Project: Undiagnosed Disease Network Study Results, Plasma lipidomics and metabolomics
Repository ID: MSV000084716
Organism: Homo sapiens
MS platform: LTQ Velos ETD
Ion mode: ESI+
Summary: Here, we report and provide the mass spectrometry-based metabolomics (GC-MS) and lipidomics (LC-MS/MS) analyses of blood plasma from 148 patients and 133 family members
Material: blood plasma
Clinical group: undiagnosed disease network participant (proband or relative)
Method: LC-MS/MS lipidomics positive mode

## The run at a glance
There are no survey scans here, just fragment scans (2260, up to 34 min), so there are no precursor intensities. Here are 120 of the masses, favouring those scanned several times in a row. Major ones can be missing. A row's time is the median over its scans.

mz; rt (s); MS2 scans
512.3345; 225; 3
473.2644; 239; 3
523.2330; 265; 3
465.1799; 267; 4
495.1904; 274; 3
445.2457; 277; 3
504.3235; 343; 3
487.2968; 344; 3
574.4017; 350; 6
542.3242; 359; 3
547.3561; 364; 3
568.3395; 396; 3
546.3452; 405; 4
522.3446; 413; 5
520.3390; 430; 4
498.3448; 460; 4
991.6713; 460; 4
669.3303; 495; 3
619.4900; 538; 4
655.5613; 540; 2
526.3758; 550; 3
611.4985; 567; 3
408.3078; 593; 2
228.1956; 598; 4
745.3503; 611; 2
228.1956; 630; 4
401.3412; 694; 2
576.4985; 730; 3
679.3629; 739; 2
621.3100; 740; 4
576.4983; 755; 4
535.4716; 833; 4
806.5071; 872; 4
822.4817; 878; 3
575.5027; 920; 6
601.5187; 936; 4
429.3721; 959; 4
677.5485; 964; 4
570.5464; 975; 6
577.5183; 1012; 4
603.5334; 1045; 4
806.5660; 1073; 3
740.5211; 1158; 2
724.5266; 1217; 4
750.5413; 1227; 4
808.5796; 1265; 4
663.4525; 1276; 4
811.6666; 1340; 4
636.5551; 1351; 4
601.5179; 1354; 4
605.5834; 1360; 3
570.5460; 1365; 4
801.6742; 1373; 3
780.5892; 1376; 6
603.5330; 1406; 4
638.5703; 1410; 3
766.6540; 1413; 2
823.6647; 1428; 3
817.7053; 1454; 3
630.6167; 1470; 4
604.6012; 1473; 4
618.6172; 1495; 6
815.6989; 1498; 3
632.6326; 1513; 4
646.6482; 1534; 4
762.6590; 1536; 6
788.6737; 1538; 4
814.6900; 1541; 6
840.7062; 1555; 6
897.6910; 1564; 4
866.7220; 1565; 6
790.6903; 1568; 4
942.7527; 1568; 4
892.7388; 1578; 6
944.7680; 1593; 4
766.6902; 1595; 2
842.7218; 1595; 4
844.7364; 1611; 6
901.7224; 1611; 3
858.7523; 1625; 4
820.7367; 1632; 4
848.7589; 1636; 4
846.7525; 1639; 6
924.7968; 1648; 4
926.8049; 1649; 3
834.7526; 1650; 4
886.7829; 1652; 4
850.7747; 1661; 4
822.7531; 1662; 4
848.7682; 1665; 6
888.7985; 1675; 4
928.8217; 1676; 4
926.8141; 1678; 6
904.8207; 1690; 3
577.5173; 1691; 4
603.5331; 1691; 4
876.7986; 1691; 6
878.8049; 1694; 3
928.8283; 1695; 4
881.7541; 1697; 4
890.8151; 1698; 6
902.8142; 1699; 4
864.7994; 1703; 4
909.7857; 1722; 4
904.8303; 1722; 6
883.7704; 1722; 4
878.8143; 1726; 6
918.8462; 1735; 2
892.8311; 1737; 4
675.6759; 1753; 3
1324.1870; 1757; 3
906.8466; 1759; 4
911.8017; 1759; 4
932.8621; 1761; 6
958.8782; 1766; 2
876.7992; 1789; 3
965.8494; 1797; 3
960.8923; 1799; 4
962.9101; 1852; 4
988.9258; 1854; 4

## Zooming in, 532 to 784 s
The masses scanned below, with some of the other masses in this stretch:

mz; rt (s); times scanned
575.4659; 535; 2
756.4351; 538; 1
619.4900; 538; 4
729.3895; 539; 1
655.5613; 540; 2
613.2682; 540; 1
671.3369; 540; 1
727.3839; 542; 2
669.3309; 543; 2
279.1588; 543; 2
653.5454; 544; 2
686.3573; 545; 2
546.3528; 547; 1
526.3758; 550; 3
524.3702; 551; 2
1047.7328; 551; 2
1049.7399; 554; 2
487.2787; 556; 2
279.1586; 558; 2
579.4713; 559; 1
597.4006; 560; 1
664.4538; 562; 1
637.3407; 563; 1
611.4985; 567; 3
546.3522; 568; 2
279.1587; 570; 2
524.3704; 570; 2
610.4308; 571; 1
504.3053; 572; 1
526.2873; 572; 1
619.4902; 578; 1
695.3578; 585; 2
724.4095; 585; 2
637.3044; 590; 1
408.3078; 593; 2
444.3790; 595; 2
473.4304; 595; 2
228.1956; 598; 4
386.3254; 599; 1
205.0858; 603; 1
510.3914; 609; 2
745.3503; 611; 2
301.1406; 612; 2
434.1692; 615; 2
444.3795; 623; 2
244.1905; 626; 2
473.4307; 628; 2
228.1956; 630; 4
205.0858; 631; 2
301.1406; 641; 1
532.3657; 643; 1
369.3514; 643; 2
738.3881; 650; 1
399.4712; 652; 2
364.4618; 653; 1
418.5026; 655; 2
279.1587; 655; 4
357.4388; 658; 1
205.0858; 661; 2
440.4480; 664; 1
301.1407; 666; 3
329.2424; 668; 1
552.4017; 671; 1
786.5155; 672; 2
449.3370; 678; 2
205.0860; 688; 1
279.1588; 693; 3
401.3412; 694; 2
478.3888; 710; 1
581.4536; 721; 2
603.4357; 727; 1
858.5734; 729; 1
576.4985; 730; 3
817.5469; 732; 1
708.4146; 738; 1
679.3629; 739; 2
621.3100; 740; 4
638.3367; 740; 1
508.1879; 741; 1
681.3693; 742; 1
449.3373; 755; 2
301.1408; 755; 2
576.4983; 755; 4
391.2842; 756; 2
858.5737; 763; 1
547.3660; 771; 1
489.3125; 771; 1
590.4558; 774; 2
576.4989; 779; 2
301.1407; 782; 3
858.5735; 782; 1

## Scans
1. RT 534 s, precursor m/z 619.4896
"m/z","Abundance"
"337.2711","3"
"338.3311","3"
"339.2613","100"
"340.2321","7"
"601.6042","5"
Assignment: Ion formula probably C36H68NaO6+. This scan alone may not settle the call. Much of the strong signal is not assigned to this ion.

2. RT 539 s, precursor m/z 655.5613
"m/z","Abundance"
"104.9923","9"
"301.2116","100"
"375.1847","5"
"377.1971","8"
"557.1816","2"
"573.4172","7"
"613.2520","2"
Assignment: Ion formula probably C38H75N2O6+. This scan alone may not settle the call. (p = 0.78).
Peak formulas, by exact mass: 301.2116 = C15H29N2O4+

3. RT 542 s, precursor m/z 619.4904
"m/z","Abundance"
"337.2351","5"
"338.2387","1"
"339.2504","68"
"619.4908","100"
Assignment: Ion formula probably C36H68NaO6+. This scan alone may not settle the call. (p = 0.85).
Peak formulas, by exact mass: 337.2351 = C18H34NaO4+; 339.2504 = C18H36NaO4+; 619.4908 = C36H68NaO6+ precursor

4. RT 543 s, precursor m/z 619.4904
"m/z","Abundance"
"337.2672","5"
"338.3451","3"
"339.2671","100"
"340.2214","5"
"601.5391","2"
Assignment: Ion formula probably C36H68NaO6+. This scan alone may not settle the call. (p = 0.83)

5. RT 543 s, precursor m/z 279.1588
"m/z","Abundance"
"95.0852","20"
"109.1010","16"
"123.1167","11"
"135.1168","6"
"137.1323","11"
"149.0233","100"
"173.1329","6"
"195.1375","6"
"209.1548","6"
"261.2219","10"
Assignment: C16H23O4+; most likely C16H22O4 as [M+H]+. No structure assigned. (p = 0.92). Class: Benzene and substituted derivatives.
Peak formulas, by exact mass: 95.0852 = C7H11+; 109.1010 = C8H13+; 123.1167 = C9H15+; 135.1168 = C10H15+; 137.1323 = C10H17+; 149.0233 = C8H5O3+; 173.1329 = C13H17+; 195.1375 = C12H19O2+ (C4H4O2 lost)

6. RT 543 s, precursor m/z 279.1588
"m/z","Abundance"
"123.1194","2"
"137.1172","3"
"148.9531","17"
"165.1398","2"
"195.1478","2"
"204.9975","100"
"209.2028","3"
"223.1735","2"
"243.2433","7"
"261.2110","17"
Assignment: Composition C16H23O4+; not identified further. This scan alone may not settle the call. Much of the strong signal is not assigned to this ion.

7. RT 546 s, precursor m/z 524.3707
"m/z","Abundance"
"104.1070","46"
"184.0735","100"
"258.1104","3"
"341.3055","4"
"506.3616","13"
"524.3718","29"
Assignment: lysophosphatidylcholine; LPC 18:0; C26H54NO7P; [M+H]+.
Peak formulas, by exact mass: 104.1070 = C5H14NO+; 184.0735 = C5H15NO4P+; 506.3616 = C26H53NO6P+ (H2O lost); 524.3718 = C26H55NO7P+ precursor

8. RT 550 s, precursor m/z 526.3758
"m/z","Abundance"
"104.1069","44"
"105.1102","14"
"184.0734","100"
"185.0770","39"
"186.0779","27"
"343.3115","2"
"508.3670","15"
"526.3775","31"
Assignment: Composition C26H55NO7P+; not identified further. (p = 0.93) Class: Glycerophospholipids. The selected precursor is its M+2 isotope peak.

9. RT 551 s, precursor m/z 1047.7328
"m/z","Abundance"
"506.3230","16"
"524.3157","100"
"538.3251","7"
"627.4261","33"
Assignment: Appears at about the same time as scan 7, and the two masses fit one molecule, C26H54NO7P, as [M+H]+ there and [2M+H]+ here. So this ion is probably C52H109N2O14P2+.

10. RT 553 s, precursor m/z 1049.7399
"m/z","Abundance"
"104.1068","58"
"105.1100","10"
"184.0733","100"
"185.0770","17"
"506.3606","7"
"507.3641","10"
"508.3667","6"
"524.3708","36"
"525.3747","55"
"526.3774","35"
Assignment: Composition C52H109N2O14P2+; not identified further. The selected precursor is its M+2 isotope peak. (p = 0.94)

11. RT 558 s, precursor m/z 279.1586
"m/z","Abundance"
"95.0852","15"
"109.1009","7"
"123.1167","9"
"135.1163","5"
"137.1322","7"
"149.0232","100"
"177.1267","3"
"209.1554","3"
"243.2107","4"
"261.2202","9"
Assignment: C16H23O4+; most likely C16H22O4 as [M+H]+. No structure assigned. (p = 0.99). Class: Benzene and substituted derivatives.
Peak formulas, by exact mass: 95.0852 = C7H11+; 109.1009 = C8H13+; 123.1167 = C9H15+; 135.1163 = C10H15+; 137.1322 = C10H17+; 149.0232 = C8H5O3+

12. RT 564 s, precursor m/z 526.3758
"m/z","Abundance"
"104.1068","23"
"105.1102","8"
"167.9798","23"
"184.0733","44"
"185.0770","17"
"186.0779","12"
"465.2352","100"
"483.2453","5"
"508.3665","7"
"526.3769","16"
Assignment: Composition C26H55NO7P+; not identified further. The selected precursor is its M+2 isotope peak.

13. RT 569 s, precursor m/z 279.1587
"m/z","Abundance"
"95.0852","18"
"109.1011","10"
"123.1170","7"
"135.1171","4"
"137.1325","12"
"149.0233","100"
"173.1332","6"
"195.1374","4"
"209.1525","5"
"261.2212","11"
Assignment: C16H23O4+; most likely C16H22O4 as [M+H]+. No structure assigned. (p = 0.94). Class: Benzene and substituted derivatives.
Peak formulas, by exact mass: 95.0852 = C7H11+; 109.1011 = C8H13+; 123.1170 = C9H15+; 137.1325 = C10H17+; 149.0233 = C8H5O3+; 173.1332 = C13H17+; 195.1374 = C12H19O2+ (C4H4O2 lost); 209.1525 = C13H21O2+ (C3H2O2 lost)

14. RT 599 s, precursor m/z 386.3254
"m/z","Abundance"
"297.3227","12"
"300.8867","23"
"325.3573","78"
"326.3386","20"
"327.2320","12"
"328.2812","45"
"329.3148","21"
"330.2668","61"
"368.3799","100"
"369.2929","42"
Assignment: Ion formula probably C22H44NO4+.

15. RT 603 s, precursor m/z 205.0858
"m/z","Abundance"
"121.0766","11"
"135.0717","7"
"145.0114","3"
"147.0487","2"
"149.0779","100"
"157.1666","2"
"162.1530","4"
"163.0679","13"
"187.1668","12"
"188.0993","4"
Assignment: Ion formula probably C12H13O3+. This scan alone may not settle the call. Much of the strong signal is not assigned to this ion.

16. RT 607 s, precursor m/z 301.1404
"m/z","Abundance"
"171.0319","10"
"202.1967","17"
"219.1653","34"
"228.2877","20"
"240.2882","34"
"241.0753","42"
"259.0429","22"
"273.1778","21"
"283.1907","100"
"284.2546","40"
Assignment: Ion formula probably C16H22NaO4+. This scan alone may not settle the call. Much of the strong signal is not assigned to this ion.

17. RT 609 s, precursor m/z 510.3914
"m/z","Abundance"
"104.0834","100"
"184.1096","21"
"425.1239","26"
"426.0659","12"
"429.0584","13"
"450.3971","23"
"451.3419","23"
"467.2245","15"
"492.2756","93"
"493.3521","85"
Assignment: Ion formula probably C26H57NO6P+.

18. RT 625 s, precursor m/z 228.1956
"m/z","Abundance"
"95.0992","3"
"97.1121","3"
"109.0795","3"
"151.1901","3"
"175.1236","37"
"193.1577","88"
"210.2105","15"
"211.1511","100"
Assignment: Composition C13H26NO2+; not identified further. This scan alone may not settle the call. Much of the strong signal is not assigned to this ion.

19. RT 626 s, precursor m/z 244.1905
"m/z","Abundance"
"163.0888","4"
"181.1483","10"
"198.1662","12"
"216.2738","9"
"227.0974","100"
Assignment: Composition C13H26NO3+; not identified further. This scan alone may not settle the call. Much of the strong signal is not assigned to this ion.

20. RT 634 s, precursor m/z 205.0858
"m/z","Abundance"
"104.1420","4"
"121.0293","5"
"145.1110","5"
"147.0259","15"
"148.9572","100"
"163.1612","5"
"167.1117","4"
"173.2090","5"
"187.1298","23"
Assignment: Ion formula probably C12H13O3+. This scan alone may not settle the call. Much of the strong signal is not assigned to this ion.

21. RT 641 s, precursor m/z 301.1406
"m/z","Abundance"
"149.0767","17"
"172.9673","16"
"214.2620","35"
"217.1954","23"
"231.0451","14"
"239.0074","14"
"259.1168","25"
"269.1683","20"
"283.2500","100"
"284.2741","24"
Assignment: Ion formula probably C16H22NaO4+. This scan alone may not settle the call. Much of the strong signal is not assigned to this ion.

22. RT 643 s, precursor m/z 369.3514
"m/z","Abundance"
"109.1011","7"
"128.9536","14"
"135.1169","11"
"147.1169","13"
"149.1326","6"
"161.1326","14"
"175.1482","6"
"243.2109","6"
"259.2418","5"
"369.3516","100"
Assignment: [M+H-H2O]+ of C27H46O; best candidate, uncertain: Cholesterol, CC(C)CCCC(C)C1CCC2C3CC=C4CC(O)CCC4(C)C3CCC12C. (p = 0.61). Class: Steroids and steroid derivatives.
Peak formulas, by exact mass: 109.1011 = C8H13+; 135.1169 = C10H15+; 147.1169 = C11H15+; 149.1326 = C11H17+; 161.1326 = C12H17+; 175.1482 = C13H19+; 243.2109 = C18H27+; 259.2418 = C19H31+; 369.3516 = C27H45+ precursor
Structure candidates for C27H46O [M+H-H2O]+, most likely first: Cholesterol, CC(C)CCCC(C)C1CCC2C3CC=C4CC(O)CCC4(C)C3CCC12C (0.61); other (0.39)

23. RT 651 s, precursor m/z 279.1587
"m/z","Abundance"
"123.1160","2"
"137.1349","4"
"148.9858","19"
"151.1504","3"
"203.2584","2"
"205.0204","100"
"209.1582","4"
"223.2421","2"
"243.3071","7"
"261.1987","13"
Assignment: Composition C16H23O4+; not identified further. This scan alone may not settle the call. Much of the strong signal is not assigned to this ion.

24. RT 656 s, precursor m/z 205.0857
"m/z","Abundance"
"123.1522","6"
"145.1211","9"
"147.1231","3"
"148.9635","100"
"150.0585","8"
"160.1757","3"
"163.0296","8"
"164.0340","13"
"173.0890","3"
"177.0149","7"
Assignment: Ion formula probably C12H13O3+. This scan alone may not settle the call. Much of the strong signal is not assigned to this ion.

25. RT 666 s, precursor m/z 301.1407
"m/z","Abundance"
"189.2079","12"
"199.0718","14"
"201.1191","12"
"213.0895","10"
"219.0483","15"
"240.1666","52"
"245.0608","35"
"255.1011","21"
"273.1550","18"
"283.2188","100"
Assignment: Ion formula probably C16H22NaO4+. This scan alone may not settle the call.

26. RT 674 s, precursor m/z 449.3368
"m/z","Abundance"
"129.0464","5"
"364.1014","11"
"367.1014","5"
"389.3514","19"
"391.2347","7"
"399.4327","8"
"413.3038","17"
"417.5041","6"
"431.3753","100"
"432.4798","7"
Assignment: Ion formula probably C26H45N2O4+. This scan alone may not settle the call. Much of the strong signal is not assigned to this ion.

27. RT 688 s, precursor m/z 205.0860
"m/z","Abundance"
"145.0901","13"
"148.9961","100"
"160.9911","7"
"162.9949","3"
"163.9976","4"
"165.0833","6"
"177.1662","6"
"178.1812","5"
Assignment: Ion formula probably C12H13O3+. This scan alone may not settle the call. Much of the strong signal is not assigned to this ion.

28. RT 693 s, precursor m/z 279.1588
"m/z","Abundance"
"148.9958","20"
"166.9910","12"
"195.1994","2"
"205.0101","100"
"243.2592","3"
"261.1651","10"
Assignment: Composition C16H23O4+; not identified further. This scan alone may not settle the call. Much of the strong signal is not assigned to this ion.

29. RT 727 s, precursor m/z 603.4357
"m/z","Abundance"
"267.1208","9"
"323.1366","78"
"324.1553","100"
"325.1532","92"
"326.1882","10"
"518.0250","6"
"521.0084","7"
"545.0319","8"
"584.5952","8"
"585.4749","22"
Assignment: Tentative formulas, best first: C35H59N2O6+, score 0.16. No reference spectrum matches.

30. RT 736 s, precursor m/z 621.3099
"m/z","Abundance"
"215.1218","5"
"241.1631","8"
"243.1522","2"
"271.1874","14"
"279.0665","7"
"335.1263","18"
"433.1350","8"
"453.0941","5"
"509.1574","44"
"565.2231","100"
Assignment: Composition C33H51O7P2+; not identified further. This scan alone may not settle the call. Much of the strong signal is not assigned to this ion.

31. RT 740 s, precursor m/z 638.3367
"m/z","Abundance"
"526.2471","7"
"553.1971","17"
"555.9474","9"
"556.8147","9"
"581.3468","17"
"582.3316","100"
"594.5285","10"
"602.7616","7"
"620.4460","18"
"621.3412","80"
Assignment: Ion formula probably C33H54NO7P2+. Another ion of the same compound would help confirm this. Much of the strong signal is not assigned to this ion.

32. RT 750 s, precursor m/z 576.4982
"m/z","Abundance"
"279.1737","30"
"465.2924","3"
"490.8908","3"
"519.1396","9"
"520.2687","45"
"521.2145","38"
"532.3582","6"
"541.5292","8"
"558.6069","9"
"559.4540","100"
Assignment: Ion formula probably C36H66NO4+. This scan alone may not settle the call.

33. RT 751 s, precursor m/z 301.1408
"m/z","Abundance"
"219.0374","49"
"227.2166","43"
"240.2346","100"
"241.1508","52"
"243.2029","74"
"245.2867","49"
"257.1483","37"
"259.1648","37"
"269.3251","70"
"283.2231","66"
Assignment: Ion formula probably C16H22NaO4+. This scan alone may not settle the call. Much of the strong signal is not assigned to this ion.

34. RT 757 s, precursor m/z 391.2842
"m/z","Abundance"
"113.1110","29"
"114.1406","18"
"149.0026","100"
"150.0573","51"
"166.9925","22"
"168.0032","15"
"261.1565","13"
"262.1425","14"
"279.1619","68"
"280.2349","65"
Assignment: Ion formula probably C24H39O4+. This scan alone may not settle the call. Much of the strong signal is not assigned to this ion.

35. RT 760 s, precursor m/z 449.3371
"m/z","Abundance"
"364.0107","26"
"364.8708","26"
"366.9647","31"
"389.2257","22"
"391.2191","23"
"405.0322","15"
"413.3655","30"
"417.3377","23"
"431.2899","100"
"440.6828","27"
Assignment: Ion formula probably C26H45N2O4+. This scan alone may not settle the call. Much of the strong signal is not assigned to this ion.

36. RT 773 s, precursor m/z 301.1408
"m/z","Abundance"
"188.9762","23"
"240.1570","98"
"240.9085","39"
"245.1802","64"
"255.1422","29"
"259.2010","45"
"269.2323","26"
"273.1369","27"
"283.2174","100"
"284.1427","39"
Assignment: Composition C16H22NaO4+; not identified further. Another ion of the same compound would help confirm this. Much of the strong signal is not assigned to this ion.

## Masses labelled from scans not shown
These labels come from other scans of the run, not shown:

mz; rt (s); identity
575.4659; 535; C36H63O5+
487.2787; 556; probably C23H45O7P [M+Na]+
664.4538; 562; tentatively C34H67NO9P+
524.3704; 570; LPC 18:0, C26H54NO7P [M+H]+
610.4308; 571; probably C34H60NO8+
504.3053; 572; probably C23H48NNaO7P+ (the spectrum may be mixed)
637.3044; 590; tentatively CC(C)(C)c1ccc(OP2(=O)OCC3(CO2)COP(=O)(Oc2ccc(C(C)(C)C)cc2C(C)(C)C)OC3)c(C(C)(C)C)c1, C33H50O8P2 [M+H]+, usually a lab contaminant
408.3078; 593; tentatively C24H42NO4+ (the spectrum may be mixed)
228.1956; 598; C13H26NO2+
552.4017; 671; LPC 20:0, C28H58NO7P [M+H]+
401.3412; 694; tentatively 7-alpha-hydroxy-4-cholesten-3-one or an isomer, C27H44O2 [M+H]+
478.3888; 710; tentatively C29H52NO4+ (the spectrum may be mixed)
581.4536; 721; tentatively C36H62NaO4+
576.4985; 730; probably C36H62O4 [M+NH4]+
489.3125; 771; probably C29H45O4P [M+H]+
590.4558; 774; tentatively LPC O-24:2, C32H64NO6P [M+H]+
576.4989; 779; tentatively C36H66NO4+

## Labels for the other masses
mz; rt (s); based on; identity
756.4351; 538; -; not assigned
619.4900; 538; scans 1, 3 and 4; tentatively C36H68NaO6+ (the spectrum may be mixed)
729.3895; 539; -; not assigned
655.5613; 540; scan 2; tentatively C38H75N2O6+
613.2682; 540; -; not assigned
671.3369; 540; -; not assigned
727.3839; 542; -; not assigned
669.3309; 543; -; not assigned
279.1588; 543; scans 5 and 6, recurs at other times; probably C16H22O4 [M+H]+ (perhaps background, or a peak's tail)
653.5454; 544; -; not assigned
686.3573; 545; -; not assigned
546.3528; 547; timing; probably [M+Na]+ of the molecule that gives 524.3702 (LPC 18:0)
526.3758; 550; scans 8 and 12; perhaps an isotope peak of C26H55NO7P+
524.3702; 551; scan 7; LPC 18:0, C26H54NO7P [M+H]+
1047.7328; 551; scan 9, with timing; probably [2M+H]+ of the molecule that gives 524.3702 (LPC 18:0)
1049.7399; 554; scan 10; perhaps an isotope peak of C52H109N2O14P2+
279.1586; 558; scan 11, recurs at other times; probably C16H22O4 [M+H]+ (perhaps background, or a peak's tail)
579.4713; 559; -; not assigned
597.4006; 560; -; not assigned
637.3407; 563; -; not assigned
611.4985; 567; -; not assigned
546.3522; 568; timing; probably [M+Na]+ of the molecule that gives 524.3704 (LPC 18:0)
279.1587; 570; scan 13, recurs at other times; probably C16H22O4 [M+H]+ (perhaps background, or a peak's tail)
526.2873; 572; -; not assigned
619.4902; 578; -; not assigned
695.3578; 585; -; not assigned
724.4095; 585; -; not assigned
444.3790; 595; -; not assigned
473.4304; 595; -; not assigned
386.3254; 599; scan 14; tentatively C22H44NO4+
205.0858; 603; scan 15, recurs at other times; tentatively C12H13O3+ (the spectrum may be mixed) (perhaps background, or a peak's tail)
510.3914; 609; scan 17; tentatively C26H57NO6P+
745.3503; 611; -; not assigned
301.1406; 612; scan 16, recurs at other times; tentatively C16H22NaO4+ (the spectrum may be mixed) (perhaps background, or a peak's tail)
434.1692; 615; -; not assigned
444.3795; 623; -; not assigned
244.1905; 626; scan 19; probably C13H26NO3+ (the spectrum may be mixed)
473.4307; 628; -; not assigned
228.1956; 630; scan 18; probably C13H26NO2+ (the spectrum may be mixed)
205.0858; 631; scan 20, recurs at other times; tentatively C12H13O3+ (the spectrum may be mixed) (perhaps background, or a peak's tail)
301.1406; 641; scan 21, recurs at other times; tentatively C16H22NaO4+ (the spectrum may be mixed) (perhaps background, or a peak's tail)
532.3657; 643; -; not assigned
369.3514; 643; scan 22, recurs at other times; tentatively Cholesterol, C27H46O [M+H-H2O]+ (perhaps background, or a peak's tail)
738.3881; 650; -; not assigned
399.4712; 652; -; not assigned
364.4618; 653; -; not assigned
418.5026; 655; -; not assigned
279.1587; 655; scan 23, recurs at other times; probably C16H23O4+ (the spectrum may be mixed) (perhaps background, or a peak's tail)
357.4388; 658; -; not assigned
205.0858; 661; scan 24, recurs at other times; tentatively C12H13O3+ (the spectrum may be mixed) (perhaps background, or a peak's tail)
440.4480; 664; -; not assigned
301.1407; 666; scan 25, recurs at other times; tentatively C16H22NaO4+ (perhaps background, or a peak's tail)
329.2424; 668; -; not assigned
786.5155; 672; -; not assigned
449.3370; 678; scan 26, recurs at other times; tentatively C26H45N2O4+ (the spectrum may be mixed) (perhaps background, or a peak's tail)
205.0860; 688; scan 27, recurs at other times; tentatively C12H13O3+ (the spectrum may be mixed) (perhaps background, or a peak's tail)
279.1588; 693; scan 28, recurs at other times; probably C16H23O4+ (the spectrum may be mixed) (perhaps background, or a peak's tail)
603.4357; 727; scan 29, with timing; probably [M+2Na-H]+ of the molecule that gives 576.4985 (C36H62O4)
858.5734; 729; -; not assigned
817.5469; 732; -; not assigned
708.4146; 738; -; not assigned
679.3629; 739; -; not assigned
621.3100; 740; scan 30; probably C33H51O7P2+ (the spectrum may be mixed)
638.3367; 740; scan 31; tentatively C33H54NO7P2+ (the spectrum may be mixed)
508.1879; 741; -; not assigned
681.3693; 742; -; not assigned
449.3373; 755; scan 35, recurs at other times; tentatively C26H45N2O4+ (the spectrum may be mixed) (perhaps background, or a peak's tail)
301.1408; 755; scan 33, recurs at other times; tentatively C16H22NaO4+ (the spectrum may be mixed) (perhaps background, or a peak's tail)
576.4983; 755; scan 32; tentatively C36H66NO4+
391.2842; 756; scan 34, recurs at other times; tentatively C24H39O4+ (the spectrum may be mixed) (perhaps background, or a peak's tail)
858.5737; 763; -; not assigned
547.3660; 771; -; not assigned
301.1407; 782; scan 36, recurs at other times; probably C16H22NaO4+ (the spectrum may be mixed) (perhaps background, or a peak's tail)
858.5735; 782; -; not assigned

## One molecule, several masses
- At 551 s, 3 masses probably come from one molecule, LPC 18:0 (C26H54NO7P): 524.3702 [M+H]+, 546.3528 [M+Na]+ and 1047.7328 [2M+H]+.
- At 570 s, 2 masses probably come from one molecule, LPC 18:0 (C26H54NO7P): 524.3704 [M+H]+ and 546.3522 [M+Na]+.
- At 730 s, 2 masses probably come from one molecule, C36H62O4: 576.4985 [M+NH4]+ and 603.4357 [M+2Na-H]+.